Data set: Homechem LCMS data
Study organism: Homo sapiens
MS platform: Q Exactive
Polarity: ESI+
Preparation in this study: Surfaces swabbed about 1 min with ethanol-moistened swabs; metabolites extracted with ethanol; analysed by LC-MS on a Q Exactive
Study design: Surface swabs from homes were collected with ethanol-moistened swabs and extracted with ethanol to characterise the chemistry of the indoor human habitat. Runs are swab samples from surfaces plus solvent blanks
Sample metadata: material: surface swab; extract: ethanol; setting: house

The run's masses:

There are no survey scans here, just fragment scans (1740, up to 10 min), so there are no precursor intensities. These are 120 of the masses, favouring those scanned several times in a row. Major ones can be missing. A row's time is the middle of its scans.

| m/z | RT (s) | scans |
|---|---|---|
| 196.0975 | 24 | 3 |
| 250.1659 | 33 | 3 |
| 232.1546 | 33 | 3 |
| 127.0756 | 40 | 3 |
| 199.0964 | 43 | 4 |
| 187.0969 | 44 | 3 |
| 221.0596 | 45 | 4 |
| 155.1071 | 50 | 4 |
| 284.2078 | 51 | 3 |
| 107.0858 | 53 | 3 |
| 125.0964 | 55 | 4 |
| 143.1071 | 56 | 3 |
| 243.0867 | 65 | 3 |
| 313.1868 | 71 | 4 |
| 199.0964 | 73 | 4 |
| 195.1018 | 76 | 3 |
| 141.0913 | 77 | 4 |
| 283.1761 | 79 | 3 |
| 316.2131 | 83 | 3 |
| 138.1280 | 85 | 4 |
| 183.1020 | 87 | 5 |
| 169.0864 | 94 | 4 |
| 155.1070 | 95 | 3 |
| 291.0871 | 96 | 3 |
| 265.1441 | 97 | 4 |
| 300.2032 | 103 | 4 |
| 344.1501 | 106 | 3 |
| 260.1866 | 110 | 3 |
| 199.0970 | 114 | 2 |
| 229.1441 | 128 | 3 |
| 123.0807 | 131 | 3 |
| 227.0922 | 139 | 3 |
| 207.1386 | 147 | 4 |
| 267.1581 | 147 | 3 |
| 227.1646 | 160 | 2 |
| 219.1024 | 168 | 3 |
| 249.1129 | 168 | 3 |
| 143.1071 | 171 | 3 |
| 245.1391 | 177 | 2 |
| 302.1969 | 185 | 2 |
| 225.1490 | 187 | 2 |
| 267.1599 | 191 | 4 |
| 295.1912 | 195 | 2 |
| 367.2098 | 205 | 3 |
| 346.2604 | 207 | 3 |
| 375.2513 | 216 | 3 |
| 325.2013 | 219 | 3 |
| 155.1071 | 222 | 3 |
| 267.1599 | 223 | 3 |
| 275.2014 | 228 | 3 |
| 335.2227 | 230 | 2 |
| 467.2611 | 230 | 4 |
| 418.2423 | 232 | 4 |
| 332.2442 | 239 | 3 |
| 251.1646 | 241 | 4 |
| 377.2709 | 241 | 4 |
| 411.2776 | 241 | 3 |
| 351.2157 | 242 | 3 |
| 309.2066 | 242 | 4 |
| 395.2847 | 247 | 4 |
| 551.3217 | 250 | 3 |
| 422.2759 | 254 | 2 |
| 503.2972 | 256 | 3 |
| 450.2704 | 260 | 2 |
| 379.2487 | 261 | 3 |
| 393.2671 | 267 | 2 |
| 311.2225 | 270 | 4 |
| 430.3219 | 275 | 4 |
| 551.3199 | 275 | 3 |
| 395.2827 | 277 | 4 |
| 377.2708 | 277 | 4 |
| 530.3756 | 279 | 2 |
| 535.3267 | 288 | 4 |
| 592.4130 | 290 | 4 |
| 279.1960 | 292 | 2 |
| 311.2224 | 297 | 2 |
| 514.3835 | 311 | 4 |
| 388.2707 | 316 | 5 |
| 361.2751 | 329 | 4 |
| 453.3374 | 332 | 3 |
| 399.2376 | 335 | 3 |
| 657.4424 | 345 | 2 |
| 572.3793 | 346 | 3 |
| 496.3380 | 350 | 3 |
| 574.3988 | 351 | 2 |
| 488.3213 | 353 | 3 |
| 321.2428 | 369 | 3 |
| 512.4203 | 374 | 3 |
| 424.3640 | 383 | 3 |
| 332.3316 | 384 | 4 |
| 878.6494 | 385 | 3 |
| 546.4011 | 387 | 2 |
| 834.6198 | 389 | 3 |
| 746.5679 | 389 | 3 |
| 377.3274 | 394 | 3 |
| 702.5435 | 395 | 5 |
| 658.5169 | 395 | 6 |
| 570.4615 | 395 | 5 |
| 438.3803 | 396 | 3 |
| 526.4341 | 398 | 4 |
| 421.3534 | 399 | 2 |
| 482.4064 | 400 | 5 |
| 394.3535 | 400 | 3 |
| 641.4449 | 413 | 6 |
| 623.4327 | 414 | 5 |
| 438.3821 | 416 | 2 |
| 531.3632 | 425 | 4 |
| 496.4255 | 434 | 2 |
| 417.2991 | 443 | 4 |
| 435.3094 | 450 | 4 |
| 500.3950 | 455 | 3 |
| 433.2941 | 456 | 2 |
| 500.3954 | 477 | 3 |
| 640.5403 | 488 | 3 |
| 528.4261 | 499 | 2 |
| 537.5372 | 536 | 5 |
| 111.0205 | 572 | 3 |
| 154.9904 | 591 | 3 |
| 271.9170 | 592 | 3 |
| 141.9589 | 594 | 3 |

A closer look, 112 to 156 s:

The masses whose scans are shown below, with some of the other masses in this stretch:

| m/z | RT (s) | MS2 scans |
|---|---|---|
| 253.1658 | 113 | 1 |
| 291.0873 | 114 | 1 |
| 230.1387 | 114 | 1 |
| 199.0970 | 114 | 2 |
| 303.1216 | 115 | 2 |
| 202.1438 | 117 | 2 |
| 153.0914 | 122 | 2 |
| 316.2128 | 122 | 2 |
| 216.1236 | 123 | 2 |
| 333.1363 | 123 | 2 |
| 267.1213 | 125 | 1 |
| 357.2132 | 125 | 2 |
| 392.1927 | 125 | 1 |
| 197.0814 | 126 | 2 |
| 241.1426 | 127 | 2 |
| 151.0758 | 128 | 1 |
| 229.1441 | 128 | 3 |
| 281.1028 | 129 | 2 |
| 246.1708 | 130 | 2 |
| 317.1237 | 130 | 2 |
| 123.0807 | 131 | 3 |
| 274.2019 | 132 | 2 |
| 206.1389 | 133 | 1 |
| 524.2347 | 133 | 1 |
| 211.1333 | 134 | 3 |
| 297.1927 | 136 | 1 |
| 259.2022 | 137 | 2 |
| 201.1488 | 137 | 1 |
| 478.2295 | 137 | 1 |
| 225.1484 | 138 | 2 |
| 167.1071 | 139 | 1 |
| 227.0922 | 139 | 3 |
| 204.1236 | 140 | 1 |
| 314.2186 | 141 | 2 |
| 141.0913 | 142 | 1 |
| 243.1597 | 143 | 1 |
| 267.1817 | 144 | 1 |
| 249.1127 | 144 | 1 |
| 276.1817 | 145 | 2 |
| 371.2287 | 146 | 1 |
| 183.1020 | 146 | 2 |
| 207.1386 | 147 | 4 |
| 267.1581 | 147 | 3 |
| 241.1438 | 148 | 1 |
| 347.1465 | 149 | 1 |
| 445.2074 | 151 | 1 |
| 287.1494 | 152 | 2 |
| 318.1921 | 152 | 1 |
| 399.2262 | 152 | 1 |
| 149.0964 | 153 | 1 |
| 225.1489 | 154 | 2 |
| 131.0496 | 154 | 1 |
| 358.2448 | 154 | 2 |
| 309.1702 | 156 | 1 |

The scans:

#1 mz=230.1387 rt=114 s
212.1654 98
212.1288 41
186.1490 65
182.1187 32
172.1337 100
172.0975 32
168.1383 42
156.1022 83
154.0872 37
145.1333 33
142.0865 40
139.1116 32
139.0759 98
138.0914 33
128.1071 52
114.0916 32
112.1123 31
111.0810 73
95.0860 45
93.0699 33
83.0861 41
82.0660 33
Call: Ion formula probably C11H20NO4+. Confidence 0.90.
Annotated peaks:
212.1288 C11H18NO3+ (loss of H2O)
186.1490 C10H20NO2+ (loss of CO2)
182.1187 C10H16NO2+ (loss of CH4O2)
172.1337 C9H18NO2+ (loss of C2H2O2)
172.0975 C8H14NO3+ (loss of C3H6O)
168.1383 C10H18NO+ (loss of CH2O3)
156.1022 C8H14NO2+ (loss of C3H6O2)
154.0872 C8H12NO2+ (loss of C3H8O2)
142.0865 C7H12NO2+ (loss of C4H8O2)
139.1116 C9H15O+ (loss of C2H5NO3)
139.0759 C8H11O2+ (loss of C3H9NO2)
138.0914 C8H12NO+ (loss of C3H8O3)
128.1071 C7H14NO+ (loss of C4H6O3)
114.0916 C6H12NO+ (loss of C5H8O3)
112.1123 C7H14N+ (loss of C4H6O4)
111.0810 C7H11O+ (loss of C4H9NO3)
95.0860 C7H11+ (loss of C4H9NO4)
93.0699 C7H9+ (loss of C4H11NO4)
83.0861 C6H11+ (loss of C5H9NO4)
82.0660 C5H8N+ (loss of C6H12O4)

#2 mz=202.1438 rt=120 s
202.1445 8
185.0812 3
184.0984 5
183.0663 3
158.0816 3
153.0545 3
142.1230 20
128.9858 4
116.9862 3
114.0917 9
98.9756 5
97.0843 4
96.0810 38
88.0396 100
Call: C10H20NO3+; most likely C10H19NO3 as [M+H]+. No structure assigned. Confidence 0.80.
Annotated peaks:
202.1445 C10H20NO3+ (precursor)
142.1230 C8H16NO+ (loss of C2H4O2)
114.0917 C6H12NO+ (loss of C4H8O2)
96.0810 C6H10N+ (loss of C4H10O3)
88.0396 C3H6NO2+ (loss of C7H14O)
Possible structures for C10H19NO3 [M+H]+ (probability):
0.17 CCC=CCCCNC(CO)C(=O)O
0.83 not listed

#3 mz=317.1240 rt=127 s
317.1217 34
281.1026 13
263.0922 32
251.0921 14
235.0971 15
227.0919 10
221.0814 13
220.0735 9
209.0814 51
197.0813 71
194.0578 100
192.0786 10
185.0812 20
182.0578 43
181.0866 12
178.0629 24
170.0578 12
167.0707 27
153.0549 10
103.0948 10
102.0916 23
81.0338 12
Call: C14H21O8+; most likely C14H20O8 as [M+H]+. No structure assigned. Confidence 0.97.
Annotated peaks:
317.1217 C14H21O8+ (precursor)
281.1026 C14H17O6+ (loss of 2 H2O)
263.0922 C14H15O5+ (loss of 3 H2O)
251.0921 C13H15O5+
235.0971 C13H15O4+
227.0919 C11H15O5+ (loss of C3H6O3)
221.0814 C12H13O4+
209.0814 C11H13O4+ (loss of C3H8O4)
197.0813 C10H13O4+ (loss of C4H8O4)
194.0578 C10H10O4+•
192.0786 C11H12O3+•
185.0812 C9H13O4+ (loss of C5H8O4)
182.0578 C9H10O4+•
181.0866 C10H13O3+ (loss of C4H8O5)
178.0629 C10H10O3+•
170.0578 C8H10O4+•
167.0707 C9H11O3+ (loss of C5H10O5)
153.0549 C8H9O3+ (loss of C6H12O5)
81.0338 C5H5O+

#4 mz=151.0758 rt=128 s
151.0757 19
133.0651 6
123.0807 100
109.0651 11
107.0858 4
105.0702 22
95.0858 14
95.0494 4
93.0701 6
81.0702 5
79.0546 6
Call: Ion formula C9H11O2+; adduct and structure open. Possibly formed in the source. Confidence 1.00.
Annotated peaks:
151.0757 C9H11O2+ (precursor)
133.0651 C9H9O+ (loss of H2O)
109.0651 C7H9O+ (loss of C2H2O)
105.0702 C8H9+ (loss of CH2O2)
95.0858 C7H11+ (loss of C2O2)
95.0494 C6H7O+ (loss of C3H4O)
93.0701 C7H9+ (loss of C2H2O2)
81.0702 C6H9+ (loss of C3H2O2)
79.0546 C6H7+ (loss of C3H4O2)

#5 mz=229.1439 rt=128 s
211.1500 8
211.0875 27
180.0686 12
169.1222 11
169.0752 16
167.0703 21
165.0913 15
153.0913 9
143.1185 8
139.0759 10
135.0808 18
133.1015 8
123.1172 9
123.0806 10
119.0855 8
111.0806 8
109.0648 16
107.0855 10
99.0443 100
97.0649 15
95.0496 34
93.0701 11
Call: C12H21O4+; most likely C12H20O4 as [M+H]+. No structure assigned. Confidence 0.90.
Annotated peaks:
169.1222 C10H17O2+ (loss of C2H4O2)
167.0703 C9H11O3+
165.0913 C10H13O2+
153.0913 C9H13O2+ (loss of C3H8O2)
139.0759 C8H11O2+ (loss of C4H10O2)
133.1015 C10H13+
123.1172 C9H15+ (loss of C3H6O4)
119.0855 C9H11+
111.0806 C7H11O+ (loss of C5H10O3)
109.0648 C7H9O+ (loss of C5H12O3)
107.0855 C8H11+ (loss of C4H10O4)
99.0443 C5H7O2+ (loss of C7H14O2)
97.0649 C6H9O+ (loss of C6H12O3)
95.0496 C6H7O+ (loss of C6H14O3)
93.0701 C7H9+ (loss of C5H12O4)

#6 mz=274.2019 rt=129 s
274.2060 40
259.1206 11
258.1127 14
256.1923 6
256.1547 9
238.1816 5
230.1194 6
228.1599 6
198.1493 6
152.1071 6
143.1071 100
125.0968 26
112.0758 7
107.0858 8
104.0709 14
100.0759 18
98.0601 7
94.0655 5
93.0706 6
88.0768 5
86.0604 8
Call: Ion formula probably C14H28NO4+. Confidence 0.89.
Annotated peaks:
256.1923 C14H26NO3+ (loss of H2O)
238.1816 C14H24NO2+ (loss of 2 H2O)
228.1599 C12H22NO3+ (loss of C2H6O)
198.1493 C11H20NO2+ (loss of C3H8O2)
143.1071 C8H15O2+ (loss of C6H13NO2)
112.0758 C6H10NO+ (loss of C8H18O3)
107.0858 C8H11+
104.0709 C4H10NO2+ (loss of C10H18O2)
100.0759 C5H10NO+ (loss of C9H18O3)
98.0601 C5H8NO+ (loss of C9H20O3)
94.0655 C6H8N+
93.0706 C7H9+
88.0768 C4H10NO+ (loss of C10H18O3)
86.0604 C4H8NO+ (loss of C10H20O3)

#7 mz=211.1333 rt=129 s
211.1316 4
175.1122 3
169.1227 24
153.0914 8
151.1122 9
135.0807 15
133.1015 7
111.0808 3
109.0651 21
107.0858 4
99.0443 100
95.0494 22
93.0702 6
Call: Ion formula C12H19O3+; adduct and structure open. Confidence 1.00.
Annotated peaks:
211.1316 C12H19O3+ (precursor)
169.1227 C10H17O2+ (loss of C2H2O)
153.0914 C9H13O2+ (loss of C3H6O)
151.1122 C10H15O+ (loss of C2H4O2)
133.1015 C10H13+ (loss of C2H6O3)
109.0651 C7H9O+ (loss of C5H10O2)
99.0443 C5H7O2+ (loss of C7H12O)
95.0494 C6H7O+ (loss of C6H12O2)
93.0702 C7H9+ (loss of C5H10O3)

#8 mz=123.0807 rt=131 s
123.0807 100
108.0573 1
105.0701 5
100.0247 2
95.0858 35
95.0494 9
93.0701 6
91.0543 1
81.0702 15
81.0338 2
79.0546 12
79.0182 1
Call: Ion formula C8H11O+; adduct and structure open. Confidence 1.00.
Annotated peaks:
105.0701 C8H9+ (loss of H2O)
95.0858 C7H11+ (loss of CO)
95.0494 C6H7O+ (loss of C2H4)
93.0701 C7H9+ (loss of CH2O)
81.0702 C6H9+ (loss of C2H2O)
81.0338 C5H5O+ (loss of C3H6)
79.0546 C6H7+ (loss of C2H4O)

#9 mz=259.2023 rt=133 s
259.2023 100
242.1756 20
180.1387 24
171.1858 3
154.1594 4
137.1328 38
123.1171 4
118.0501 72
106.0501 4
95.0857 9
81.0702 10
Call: C13H27N2O3+ fits the precursor's mass; [M+H]+ of C13H26N2O3. Structure not assigned.
Annotated peaks:
259.2023 C13H27N2O3+ (precursor)
242.1756 C13H24NO3+ (loss of NH3)
180.1387 C11H18NO+
154.1594 C10H20N+ (loss of C3H7NO3)
137.1328 C10H17+ (loss of C3H10N2O3)
123.1171 C9H15+ (loss of C4H12N2O3)
118.0501 C4H8NO3+ (loss of C9H19N)
106.0501 C3H8NO3+ (loss of C10H19N)
95.0857 C7H11+ (loss of C6H16N2O3)
81.0702 C6H9+ (loss of C7H18N2O3)

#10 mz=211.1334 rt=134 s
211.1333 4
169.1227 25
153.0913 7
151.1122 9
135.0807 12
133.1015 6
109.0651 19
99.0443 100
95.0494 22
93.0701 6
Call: Ion formula C12H19O3+; adduct and structure open. Confidence 1.00.
Annotated peaks:
211.1333 C12H19O3+ (precursor)
169.1227 C10H17O2+ (loss of C2H2O)
153.0913 C9H13O2+ (loss of C3H6O)
151.1122 C10H15O+ (loss of C2H4O2)
133.1015 C10H13+ (loss of C2H6O3)
109.0651 C7H9O+ (loss of C5H10O2)
99.0443 C5H7O2+ (loss of C7H12O)
95.0494 C6H7O+ (loss of C6H12O2)
93.0701 C7H9+ (loss of C5H10O3)

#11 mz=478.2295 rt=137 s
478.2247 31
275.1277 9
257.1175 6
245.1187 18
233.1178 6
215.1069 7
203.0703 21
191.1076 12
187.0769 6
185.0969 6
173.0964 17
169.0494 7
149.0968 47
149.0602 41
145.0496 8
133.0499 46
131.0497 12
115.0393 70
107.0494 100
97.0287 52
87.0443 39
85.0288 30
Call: Level 2: C21H32O11 | [M+NH4]+ | CC(CCc1ccc(O)cc1)OC1OC(COC2OCC(O)(CO)C2O)C(O)C(O)C1O Stereochemistry is not determined.
Annotated peaks:
478.2247 C21H36NO11+ (precursor)
245.1187 C15H17O3+
233.1178 C14H17O3+
215.1069 C14H15O2+
203.0703 C12H11O3+
191.1076 C12H15O2+
185.0969 C13H13O+
173.0964 C12H13O+
169.0494 C8H9O4+
149.0968 C10H13O+
149.0602 C9H9O2+
145.0496 C6H9O4+
133.0499 C5H9O4+
131.0497 C9H7O+
115.0393 C5H7O3+
107.0494 C7H7O+
97.0287 C5H5O2+
87.0443 C4H7O2+
85.0288 C4H5O2+

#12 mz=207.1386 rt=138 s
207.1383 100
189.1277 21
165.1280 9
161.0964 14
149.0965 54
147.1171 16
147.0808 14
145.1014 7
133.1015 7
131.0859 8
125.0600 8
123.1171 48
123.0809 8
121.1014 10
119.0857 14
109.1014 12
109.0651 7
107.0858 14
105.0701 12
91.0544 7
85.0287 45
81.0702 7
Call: Ion formula C13H19O2+; adduct and structure open. Confidence 0.99.
Annotated peaks:
207.1383 C13H19O2+ (precursor)
189.1277 C13H17O+ (loss of H2O)
165.1280 C11H17O+ (loss of C2H2O)
161.0964 C11H13O+ (loss of C2H6O)
149.0965 C10H13O+ (loss of C3H6O)
147.1171 C11H15+ (loss of C2H4O2)
147.0808 C10H11O+ (loss of C3H8O)
145.1014 C11H13+ (loss of C2H6O2)
133.1015 C10H13+ (loss of C3H6O2)
131.0859 C10H11+ (loss of C3H8O2)
125.0600 C7H9O2+ (loss of C6H10)
123.1171 C9H15+ (loss of C4H4O2)
119.0857 C9H11+ (loss of C4H8O2)
109.1014 C8H13+ (loss of C5H6O2)
109.0651 C7H9O+ (loss of C6H10O)
107.0858 C8H11+ (loss of C5H8O2)
105.0701 C8H9+ (loss of C5H10O2)
91.0544 C7H7+ (loss of C6H12O2)
85.0287 C4H5O2+ (loss of C9H14)
81.0702 C6H9+ (loss of C7H10O2)

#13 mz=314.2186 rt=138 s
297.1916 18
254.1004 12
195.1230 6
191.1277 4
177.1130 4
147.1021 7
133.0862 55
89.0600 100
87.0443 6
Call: C13H32NO7+; most likely C13H28O7 as [M+NH4]+. No structure assigned. Confidence 0.99. Likely class: Organooxygen compounds.
Annotated peaks:
297.1916 C13H29O7+ (loss of NH3)
195.1230 C8H19O5+ (loss of C5H13NO2)
147.1021 C7H15O3+
133.0862 C6H13O3+
89.0600 C4H9O2+
87.0443 C4H7O2+

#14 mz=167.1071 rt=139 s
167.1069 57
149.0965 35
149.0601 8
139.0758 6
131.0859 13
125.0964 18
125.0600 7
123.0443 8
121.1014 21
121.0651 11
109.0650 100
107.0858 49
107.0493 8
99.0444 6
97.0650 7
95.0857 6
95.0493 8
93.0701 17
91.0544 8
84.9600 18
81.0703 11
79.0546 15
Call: Ion formula C10H15O2+; adduct and structure open. Confidence 1.00.
Annotated peaks:
167.1069 C10H15O2+ (precursor)
149.0965 C10H13O+ (loss of H2O)
139.0758 C8H11O2+ (loss of C2H4)
131.0859 C10H11+ (loss of 2 H2O)
125.0600 C7H9O2+ (loss of C3H6)
123.0443 C7H7O2+ (loss of C3H8)
121.0651 C8H9O+ (loss of C2H6O)
109.0650 C7H9O+ (loss of C3H6O)
107.0858 C8H11+ (loss of C2H4O2)
107.0493 C7H7O+ (loss of C3H8O)
99.0444 C5H7O2+ (loss of C5H8)
97.0650 C6H9O+ (loss of C4H6O)
95.0857 C7H11+ (loss of C3H4O2)
95.0493 C6H7O+ (loss of C4H8O)
93.0701 C7H9+ (loss of C3H6O2)
91.0544 C7H7+ (loss of C3H8O2)
81.0703 C6H9+ (loss of C4H6O2)
79.0546 C6H7+ (loss of C4H8O2)

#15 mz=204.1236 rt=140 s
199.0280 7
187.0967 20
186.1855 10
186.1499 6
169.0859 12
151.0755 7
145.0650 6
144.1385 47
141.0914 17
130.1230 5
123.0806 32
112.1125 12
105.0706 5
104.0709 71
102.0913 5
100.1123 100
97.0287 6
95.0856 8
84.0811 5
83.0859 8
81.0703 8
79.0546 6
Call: Ion formula C9H18NO4+; adduct and structure open. Confidence 0.98. Likely class: Carboxylic acids and derivatives.
Annotated peaks:
187.0967 C9H15O4+ (loss of NH3)
169.0859 C9H13O3+ (loss of H2O + NH3)
151.0755 C9H11O2+ (loss of 2 H2O + NH3)
141.0914 C8H13O2+ (loss of CH5NO2)
130.1230 C7H16NO+ (loss of C2H2O3)
112.1125 C7H14N+ (loss of C2H4O4)
105.0706 C8H9+
104.0709 C4H10NO2+ (loss of C5H8O2)
102.0913 C5H12NO+ (loss of C4H6O3)
100.1123 C6H14N+ (loss of C3H4O4)
97.0287 C5H5O2+
95.0856 C7H11+ (loss of C2H7NO4)
84.0811 C5H10N+ (loss of C4H8O4)
83.0859 C6H11+ (loss of C3H7NO4)
81.0703 C6H9+ (loss of C3H9NO4)
79.0546 C6H7+

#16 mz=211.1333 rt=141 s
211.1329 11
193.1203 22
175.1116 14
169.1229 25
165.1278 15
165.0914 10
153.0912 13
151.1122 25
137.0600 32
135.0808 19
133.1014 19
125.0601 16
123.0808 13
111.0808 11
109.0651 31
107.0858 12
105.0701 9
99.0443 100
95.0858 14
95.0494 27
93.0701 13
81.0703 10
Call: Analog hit: Dihydrojasmonic Acid | CCCCCC1C(=O)CCC1CC(=O)O | [M+H-H2O]+ | delta +15.9949 | +O. Ion formula C12H19O3+. The scaffold is a hypothesis.
Annotated peaks:
211.1329 C12H19O3+ (precursor)
175.1116 C12H15O+ (loss of 2 H2O)
169.1229 C10H17O2+ (loss of C2H2O)
165.1278 C11H17O+ (loss of CH2O2)
153.0912 C9H13O2+ (loss of C3H6O)
151.1122 C10H15O+ (loss of C2H4O2)
137.0600 C8H9O2+ (loss of C4H10O)
133.1014 C10H13+ (loss of C2H6O3)
125.0601 C7H9O2+ (loss of C5H10O)
111.0808 C7H11O+ (loss of C5H8O2)
109.0651 C7H9O+ (loss of C5H10O2)
107.0858 C8H11+ (loss of C4H8O3)
105.0701 C8H9+ (loss of C4H10O3)
99.0443 C5H7O2+ (loss of C7H12O)
95.0858 C7H11+ (loss of C5H8O3)
95.0494 C6H7O+ (loss of C6H12O2)
93.0701 C7H9+ (loss of C5H10O3)
81.0703 C6H9+ (loss of C6H10O3)

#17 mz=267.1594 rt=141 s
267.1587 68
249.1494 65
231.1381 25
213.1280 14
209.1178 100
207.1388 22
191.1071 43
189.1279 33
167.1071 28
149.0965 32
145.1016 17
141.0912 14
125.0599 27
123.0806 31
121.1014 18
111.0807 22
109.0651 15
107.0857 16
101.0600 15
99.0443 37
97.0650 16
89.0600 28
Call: Ion formula C15H23O4+; adduct and structure open. Confidence 1.00.
Annotated peaks:
267.1587 C15H23O4+ (precursor)
249.1494 C15H21O3+ (loss of H2O)
231.1381 C15H19O2+ (loss of 2 H2O)
213.1280 C15H17O+ (loss of 3 H2O)
209.1178 C12H17O3+ (loss of C3H6O)
207.1388 C13H19O2+ (loss of C2H4O2)
191.1071 C12H15O2+ (loss of C3H8O2)
189.1279 C13H17O+ (loss of C2H6O3)
167.1071 C10H15O2+ (loss of C5H8O2)
149.0965 C10H13O+ (loss of C5H10O3)
145.1016 C11H13+ (loss of C4H10O4)
141.0912 C8H13O2+ (loss of C7H10O2)
125.0599 C7H9O2+ (loss of C8H14O2)
111.0807 C7H11O+ (loss of C8H12O3)
109.0651 C7H9O+ (loss of C8H14O3)
107.0857 C8H11+ (loss of C7H12O4)
101.0600 C5H9O2+ (loss of C10H14O2)
99.0443 C5H7O2+ (loss of C10H16O2)
97.0650 C6H9O+ (loss of C9H14O3)

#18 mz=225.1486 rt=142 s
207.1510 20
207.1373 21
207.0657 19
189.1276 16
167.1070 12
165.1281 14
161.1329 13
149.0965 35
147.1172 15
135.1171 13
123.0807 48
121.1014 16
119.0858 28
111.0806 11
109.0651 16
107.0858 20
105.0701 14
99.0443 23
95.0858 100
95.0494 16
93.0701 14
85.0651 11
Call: C13H21O3+; most likely C13H20O3 as [M+H]+. No structure assigned. Confidence 0.86.
Annotated peaks:
189.1276 C13H17O+ (loss of 2 H2O)
167.1070 C10H15O2+ (loss of C3H6O)
165.1281 C11H17O+ (loss of C2H4O2)
161.1329 C12H17+ (loss of CH2O2 + H2O)
149.0965 C10H13O+ (loss of C3H8O2)
147.1172 C11H15+ (loss of C2H6O3)
135.1171 C10H15+ (loss of C3H6O3)
119.0858 C9H11+ (loss of C4H10O3)
111.0806 C7H11O+ (loss of C6H10O2)
109.0651 C7H9O+ (loss of C6H12O2)
107.0858 C8H11+ (loss of C5H10O3)
105.0701 C8H9+ (loss of C5H12O3)
99.0443 C5H7O2+ (loss of C8H14O)
95.0858 C7H11+ (loss of C6H10O3)
95.0494 C6H7O+ (loss of C7H14O2)
93.0701 C7H9+ (loss of C6H12O3)
85.0651 C5H9O+ (loss of C8H12O2)

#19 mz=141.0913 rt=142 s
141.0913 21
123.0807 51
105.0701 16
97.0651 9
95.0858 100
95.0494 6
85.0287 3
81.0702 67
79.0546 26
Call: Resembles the [M+H]+ spectrum of Terrein (CC=CC1=CC(=O)C(O)C1O, m/z 155.0703); the precursor differs by +H2 -O. So [M+H]+ of C8H12O2. Probably a carbonyl reduced to CH2; the site is not known.
Annotated peaks:
141.0913 C8H13O2+ (precursor)
105.0701 C8H9+ (loss of 2 H2O)
97.0651 C6H9O+ (loss of C2H4O)
95.0858 C7H11+ (loss of CH2O2)
95.0494 C6H7O+ (loss of C2H6O)
81.0702 C6H9+ (loss of C2H4O2)
79.0546 C6H7+ (loss of C2H6O2)

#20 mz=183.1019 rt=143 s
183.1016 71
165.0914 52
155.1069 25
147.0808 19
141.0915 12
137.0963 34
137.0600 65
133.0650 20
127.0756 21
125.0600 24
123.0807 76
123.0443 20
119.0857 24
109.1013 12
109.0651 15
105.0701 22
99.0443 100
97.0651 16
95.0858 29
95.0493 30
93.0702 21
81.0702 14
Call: Ion formula C10H15O3+; adduct and structure open. Confidence 1.00.
Annotated peaks:
183.1016 C10H15O3+ (precursor)
165.0914 C10H13O2+ (loss of H2O)
155.1069 C9H15O2+ (loss of CO)
147.0808 C10H11O+ (loss of 2 H2O)
141.0915 C8H13O2+ (loss of C2H2O)
137.0963 C9H13O+ (loss of CH2O2)
137.0600 C8H9O2+ (loss of C2H6O)
133.0650 C9H9O+
127.0756 C7H11O2+ (loss of C3H4O)
125.0600 C7H9O2+ (loss of C3H6O)
123.0443 C7H7O2+ (loss of C3H8O)
119.0857 C9H11+ (loss of CH2O2 + H2O)
109.1013 C8H13+ (loss of C2H2O3)
109.0651 C7H9O+ (loss of C3H6O2)
105.0701 C8H9+ (loss of C2H6O3)
99.0443 C5H7O2+ (loss of C5H8O)
97.0651 C6H9O+ (loss of C4H6O2)
95.0858 C7H11+ (loss of C3H4O3)
95.0493 C6H7O+ (loss of C4H8O2)
93.0702 C7H9+ (loss of C3H6O3)
81.0702 C6H9+ (loss of C4H6O3)

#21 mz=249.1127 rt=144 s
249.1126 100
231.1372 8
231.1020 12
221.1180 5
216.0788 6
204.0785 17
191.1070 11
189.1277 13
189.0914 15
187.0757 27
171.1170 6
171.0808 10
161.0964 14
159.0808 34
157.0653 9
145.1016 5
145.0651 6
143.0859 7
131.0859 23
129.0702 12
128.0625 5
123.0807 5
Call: Ion formula C14H17O4+; adduct and structure open. Confidence 1.00.
Annotated peaks:
249.1126 C14H17O4+ (precursor)
231.1020 C14H15O3+ (loss of H2O)
221.1180 C13H17O3+ (loss of CO)
216.0788 C13H12O3+•
204.0785 C12H12O3+•
191.1070 C12H15O2+ (loss of C2H2O2)
189.0914 C12H13O2+ (loss of C2H4O2)
187.0757 C12H11O2+ (loss of C2H6O2)
171.1170 C13H15+ (loss of CH2O4)
171.0808 C12H11O+ (loss of C2H6O3)
161.0964 C11H13O+ (loss of C3H4O3)
159.0808 C11H11O+ (loss of C3H6O3)
157.0653 C11H9O+ (loss of C3H8O3)
145.1016 C11H13+ (loss of C3H4O4)
145.0651 C10H9O+ (loss of C4H8O3)
143.0859 C11H11+ (loss of C3H6O4)
131.0859 C10H11+ (loss of C4H6O4)
129.0702 C10H9+ (loss of C4H8O4)
128.0625 C10H8+•

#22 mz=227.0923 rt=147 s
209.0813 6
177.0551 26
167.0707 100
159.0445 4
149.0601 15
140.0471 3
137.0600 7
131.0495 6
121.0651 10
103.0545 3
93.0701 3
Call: C11H15O5+; most likely C11H14O5 as [M+H]+. No structure assigned. Confidence 0.98.
Annotated peaks:
209.0813 C11H13O4+ (loss of H2O)
177.0551 C10H9O3+
167.0707 C9H11O3+ (loss of C2H4O2)
159.0445 C10H7O2+
149.0601 C9H9O2+ (loss of C2H6O3)
137.0600 C8H9O2+ (loss of C3H6O3)
131.0495 C9H7O+
121.0651 C8H9O+ (loss of C3H6O4)

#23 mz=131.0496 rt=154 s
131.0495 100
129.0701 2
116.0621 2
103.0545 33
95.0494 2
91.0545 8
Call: Ion formula C9H7O+; adduct and structure open. Confidence 1.00.
Annotated peaks:
131.0495 C9H7O+ (precursor)
103.0545 C8H7+ (loss of CO)

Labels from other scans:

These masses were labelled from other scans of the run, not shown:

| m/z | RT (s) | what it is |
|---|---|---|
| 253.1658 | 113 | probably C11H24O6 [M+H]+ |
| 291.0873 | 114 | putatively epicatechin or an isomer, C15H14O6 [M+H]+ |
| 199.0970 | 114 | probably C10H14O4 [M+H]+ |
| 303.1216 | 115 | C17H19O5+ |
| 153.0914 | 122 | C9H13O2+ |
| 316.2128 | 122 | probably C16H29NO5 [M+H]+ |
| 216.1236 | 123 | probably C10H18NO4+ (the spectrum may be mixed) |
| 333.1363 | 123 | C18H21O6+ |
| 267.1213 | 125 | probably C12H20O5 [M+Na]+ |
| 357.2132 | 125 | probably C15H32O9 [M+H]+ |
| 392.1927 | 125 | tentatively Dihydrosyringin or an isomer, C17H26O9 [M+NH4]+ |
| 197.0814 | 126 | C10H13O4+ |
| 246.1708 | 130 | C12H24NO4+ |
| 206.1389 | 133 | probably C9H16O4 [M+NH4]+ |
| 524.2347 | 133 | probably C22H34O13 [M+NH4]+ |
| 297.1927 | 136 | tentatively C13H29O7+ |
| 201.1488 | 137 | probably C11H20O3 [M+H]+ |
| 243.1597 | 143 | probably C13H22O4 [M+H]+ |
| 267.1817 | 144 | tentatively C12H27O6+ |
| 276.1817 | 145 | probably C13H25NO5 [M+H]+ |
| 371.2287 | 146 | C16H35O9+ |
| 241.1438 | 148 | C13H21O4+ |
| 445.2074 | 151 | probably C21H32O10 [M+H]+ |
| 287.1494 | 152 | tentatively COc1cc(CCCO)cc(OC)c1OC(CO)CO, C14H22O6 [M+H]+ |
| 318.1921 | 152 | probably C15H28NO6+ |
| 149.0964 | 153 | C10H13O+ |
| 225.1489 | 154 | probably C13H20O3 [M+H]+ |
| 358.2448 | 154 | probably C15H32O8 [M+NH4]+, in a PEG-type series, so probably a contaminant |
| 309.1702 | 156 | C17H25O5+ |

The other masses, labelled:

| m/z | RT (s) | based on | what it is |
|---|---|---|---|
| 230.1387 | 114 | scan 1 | tentatively C11H20NO4+ |
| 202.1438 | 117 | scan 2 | probably C10H19NO3 [M+H]+ |
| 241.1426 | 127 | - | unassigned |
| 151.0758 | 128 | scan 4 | C9H11O2+ |
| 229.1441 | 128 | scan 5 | probably C12H20O4 [M+H]+ |
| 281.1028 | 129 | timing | probably [M+H-2H2O]+ of the molecule that gives 317.1237 (C14H20O8) |
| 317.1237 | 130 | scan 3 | probably C14H20O8 [M+H]+ |
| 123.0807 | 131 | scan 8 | C8H11O+ |
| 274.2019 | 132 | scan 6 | tentatively C14H28NO4+ |
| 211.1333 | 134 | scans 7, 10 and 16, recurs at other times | C12H19O3+ (perhaps background, or a peak's tail) |
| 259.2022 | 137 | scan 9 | probably C13H26N2O3 [M+H]+ |
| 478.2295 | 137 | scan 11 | putatively CC(CCc1ccc(O)cc1)OC1OC(COC2OCC(O)(CO)C2O)C(O)C(O)C1O or an isomer, C21H32O11 [M+NH4]+ |
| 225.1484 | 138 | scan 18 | probably C13H20O3 [M+H]+ |
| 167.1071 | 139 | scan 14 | C10H15O2+ |
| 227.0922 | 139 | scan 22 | probably C11H14O5 [M+H]+ |
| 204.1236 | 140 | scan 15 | C9H18NO4+ |
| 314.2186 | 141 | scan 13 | probably C13H28O7 [M+NH4]+, in a PEG-type series, so probably a contaminant |
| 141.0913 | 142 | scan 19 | probably C8H12O2 [M+H]+ |
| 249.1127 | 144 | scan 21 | C14H17O4+ |
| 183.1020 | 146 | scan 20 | C10H15O3+ |
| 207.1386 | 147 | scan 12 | C13H19O2+ |
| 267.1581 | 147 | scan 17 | C15H23O4+ |
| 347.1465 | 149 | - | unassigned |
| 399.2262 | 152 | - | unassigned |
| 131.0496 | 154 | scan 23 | C9H7O+ |

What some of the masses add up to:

- At 130 s, 2 masses probably come from one molecule, C14H20O8: 317.1237 [M+H]+ and 281.1028 [M+H-2H2O]+.